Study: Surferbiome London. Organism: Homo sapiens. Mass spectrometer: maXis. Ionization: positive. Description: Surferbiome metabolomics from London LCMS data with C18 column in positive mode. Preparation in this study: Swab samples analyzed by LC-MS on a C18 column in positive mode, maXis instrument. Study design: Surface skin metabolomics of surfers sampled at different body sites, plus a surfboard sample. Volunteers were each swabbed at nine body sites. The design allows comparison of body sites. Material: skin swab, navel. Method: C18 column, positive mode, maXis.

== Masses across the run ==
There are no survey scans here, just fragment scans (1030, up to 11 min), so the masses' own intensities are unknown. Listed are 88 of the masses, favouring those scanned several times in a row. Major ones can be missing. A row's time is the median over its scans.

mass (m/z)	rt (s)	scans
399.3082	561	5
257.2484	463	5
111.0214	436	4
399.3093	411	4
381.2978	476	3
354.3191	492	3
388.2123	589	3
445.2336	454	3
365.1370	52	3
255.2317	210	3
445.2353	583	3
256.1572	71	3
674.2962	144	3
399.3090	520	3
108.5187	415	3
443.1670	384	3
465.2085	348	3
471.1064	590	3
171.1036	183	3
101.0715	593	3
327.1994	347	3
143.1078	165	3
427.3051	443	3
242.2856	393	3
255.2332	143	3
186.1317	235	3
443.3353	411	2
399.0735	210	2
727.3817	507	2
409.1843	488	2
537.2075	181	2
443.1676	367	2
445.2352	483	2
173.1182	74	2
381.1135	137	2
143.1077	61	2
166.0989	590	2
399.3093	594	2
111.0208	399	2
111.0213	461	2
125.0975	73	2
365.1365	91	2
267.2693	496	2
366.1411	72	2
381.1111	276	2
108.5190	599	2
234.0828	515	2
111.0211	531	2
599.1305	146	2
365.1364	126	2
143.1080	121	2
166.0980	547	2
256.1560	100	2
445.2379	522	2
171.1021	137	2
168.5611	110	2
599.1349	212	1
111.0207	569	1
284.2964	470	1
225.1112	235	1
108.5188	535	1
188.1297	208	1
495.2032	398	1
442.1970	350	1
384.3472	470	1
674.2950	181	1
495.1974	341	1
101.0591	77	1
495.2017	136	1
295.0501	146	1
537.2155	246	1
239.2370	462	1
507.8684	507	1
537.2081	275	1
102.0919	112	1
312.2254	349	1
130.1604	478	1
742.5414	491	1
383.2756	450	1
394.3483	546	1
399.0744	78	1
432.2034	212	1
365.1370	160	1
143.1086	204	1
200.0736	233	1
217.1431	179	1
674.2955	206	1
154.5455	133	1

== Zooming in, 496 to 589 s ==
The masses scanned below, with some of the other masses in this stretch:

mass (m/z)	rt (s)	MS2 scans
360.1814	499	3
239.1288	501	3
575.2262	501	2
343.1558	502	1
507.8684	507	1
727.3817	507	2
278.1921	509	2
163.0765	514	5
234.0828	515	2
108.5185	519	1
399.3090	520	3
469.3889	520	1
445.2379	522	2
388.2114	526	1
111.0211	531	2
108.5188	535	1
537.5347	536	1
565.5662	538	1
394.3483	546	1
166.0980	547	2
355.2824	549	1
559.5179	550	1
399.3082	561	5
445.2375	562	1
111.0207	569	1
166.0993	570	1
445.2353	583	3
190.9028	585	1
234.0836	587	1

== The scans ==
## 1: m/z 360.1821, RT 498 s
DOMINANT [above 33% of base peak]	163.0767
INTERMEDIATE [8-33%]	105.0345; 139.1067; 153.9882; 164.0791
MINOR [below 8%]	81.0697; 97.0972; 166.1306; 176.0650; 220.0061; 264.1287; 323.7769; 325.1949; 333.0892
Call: Tentative composition C20H26NO5+.

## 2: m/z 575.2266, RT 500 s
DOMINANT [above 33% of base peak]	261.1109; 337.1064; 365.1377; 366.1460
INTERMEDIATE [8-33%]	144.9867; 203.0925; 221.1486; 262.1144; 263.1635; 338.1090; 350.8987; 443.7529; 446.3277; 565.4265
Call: Tentative composition C31H36NaO9+. This scan alone may not settle the call.
Peaks: 366.1460 C22H22O5+•; 365.1377 C22H21O5+; 337.1064 C20H17O5+; 263.1635 C16H23O3+; 261.1109 C15H17O4+

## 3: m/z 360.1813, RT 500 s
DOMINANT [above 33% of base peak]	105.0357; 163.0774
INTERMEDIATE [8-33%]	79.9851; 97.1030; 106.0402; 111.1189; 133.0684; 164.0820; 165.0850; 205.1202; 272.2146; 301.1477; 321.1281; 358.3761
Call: Ion formula C20H26NO5+; adduct and structure open. Much of the strong signal is not assigned to this ion.

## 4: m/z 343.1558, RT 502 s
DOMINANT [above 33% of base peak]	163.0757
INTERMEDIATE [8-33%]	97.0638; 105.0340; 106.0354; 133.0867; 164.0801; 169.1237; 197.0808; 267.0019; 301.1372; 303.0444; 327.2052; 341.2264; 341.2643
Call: Tentative composition C20H23O5+.

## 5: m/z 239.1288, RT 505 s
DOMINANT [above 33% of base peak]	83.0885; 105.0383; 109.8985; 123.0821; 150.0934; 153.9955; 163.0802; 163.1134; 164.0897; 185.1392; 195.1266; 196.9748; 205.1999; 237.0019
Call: Tentative composition C13H19O4+. This spectrum alone may not be enough to confirm it. Much of the strong signal is not assigned to this ion.

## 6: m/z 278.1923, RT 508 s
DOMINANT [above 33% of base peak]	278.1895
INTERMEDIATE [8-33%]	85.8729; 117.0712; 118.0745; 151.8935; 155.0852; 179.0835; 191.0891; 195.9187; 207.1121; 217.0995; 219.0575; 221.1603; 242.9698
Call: Tentative composition C20H24N+. This scan alone may not settle the call. Much of the strong signal is not assigned to this ion.

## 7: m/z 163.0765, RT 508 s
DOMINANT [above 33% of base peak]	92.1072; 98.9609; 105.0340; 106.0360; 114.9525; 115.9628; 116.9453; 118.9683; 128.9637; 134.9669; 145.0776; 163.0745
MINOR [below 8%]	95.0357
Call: Tentative composition C10H11O2+. This scan alone may not settle the call. Much of the strong signal is not assigned to this ion.

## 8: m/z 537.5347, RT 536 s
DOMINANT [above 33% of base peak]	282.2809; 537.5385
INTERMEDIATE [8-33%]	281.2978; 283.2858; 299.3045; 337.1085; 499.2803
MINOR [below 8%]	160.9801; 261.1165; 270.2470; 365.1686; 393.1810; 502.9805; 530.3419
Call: Tentative composition C34H69N2O2+. This spectrum alone may not be enough to confirm it.

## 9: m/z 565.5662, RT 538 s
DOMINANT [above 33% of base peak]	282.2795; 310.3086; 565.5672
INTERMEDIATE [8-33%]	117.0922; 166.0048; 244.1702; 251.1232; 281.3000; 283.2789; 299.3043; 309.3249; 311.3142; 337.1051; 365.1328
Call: Tentative composition C36H73N2O2+.
Peaks: 565.5672 C36H73N2O2+ (precursor); 310.3086 C20H40NO+; 309.3249 C20H41N2+; 299.3043 C18H39N2O+; 282.2795 C18H36NO+
Candidates for C36H72N2O2 [M+H]+, with the chance of each: N-[2-(hexadecanoylamino)ethyl]octadecanamide, CCCCCCCCCCCCCCCCCC(=O)NCCNC(=O)CCCCCCCCCCCCCCC, p=0.19; N-[4-(hexadecanoylamino)butyl]hexadecanamide, CCCCCCCCCCCCCCCC(=O)NCCCCNC(=O)CCCCCCCCCCCCCCC, p=0.05; something else, p=0.76

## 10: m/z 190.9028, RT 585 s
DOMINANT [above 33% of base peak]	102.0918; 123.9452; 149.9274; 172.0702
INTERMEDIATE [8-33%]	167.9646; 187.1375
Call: Not annotated.

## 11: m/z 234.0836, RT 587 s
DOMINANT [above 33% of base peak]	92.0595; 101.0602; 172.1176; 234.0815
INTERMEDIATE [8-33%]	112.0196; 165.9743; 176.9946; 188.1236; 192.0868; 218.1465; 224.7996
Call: Fragments with one fitting formula: 101.0602 C5H9O2+.

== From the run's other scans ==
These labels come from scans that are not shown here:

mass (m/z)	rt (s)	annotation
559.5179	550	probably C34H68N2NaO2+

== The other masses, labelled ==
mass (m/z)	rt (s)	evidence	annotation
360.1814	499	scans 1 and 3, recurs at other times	tentatively C20H26NO5+ (perhaps background, or a peak's tail)
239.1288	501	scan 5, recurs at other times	tentatively C13H19O4+ (the spectrum may be mixed) (perhaps background, or a peak's tail)
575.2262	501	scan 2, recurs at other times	tentatively C31H36NaO9+ (perhaps background, or a peak's tail)
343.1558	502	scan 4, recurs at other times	tentatively C20H23O5+ (perhaps background, or a peak's tail)
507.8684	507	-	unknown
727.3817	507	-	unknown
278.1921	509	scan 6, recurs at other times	tentatively C20H24N+ (the spectrum may be mixed) (perhaps background, or a peak's tail)
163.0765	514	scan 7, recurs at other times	tentatively C10H11O2+ (the spectrum may be mixed) (perhaps background, or a peak's tail)
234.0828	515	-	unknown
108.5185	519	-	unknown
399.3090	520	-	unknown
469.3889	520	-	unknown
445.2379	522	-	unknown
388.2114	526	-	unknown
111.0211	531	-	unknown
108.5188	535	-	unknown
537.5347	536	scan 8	tentatively C34H69N2O2+
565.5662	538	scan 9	tentatively C36H73N2O2+
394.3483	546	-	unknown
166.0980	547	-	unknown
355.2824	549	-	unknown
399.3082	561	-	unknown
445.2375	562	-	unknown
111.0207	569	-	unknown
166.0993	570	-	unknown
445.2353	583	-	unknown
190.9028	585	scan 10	unknown
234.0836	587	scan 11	unknown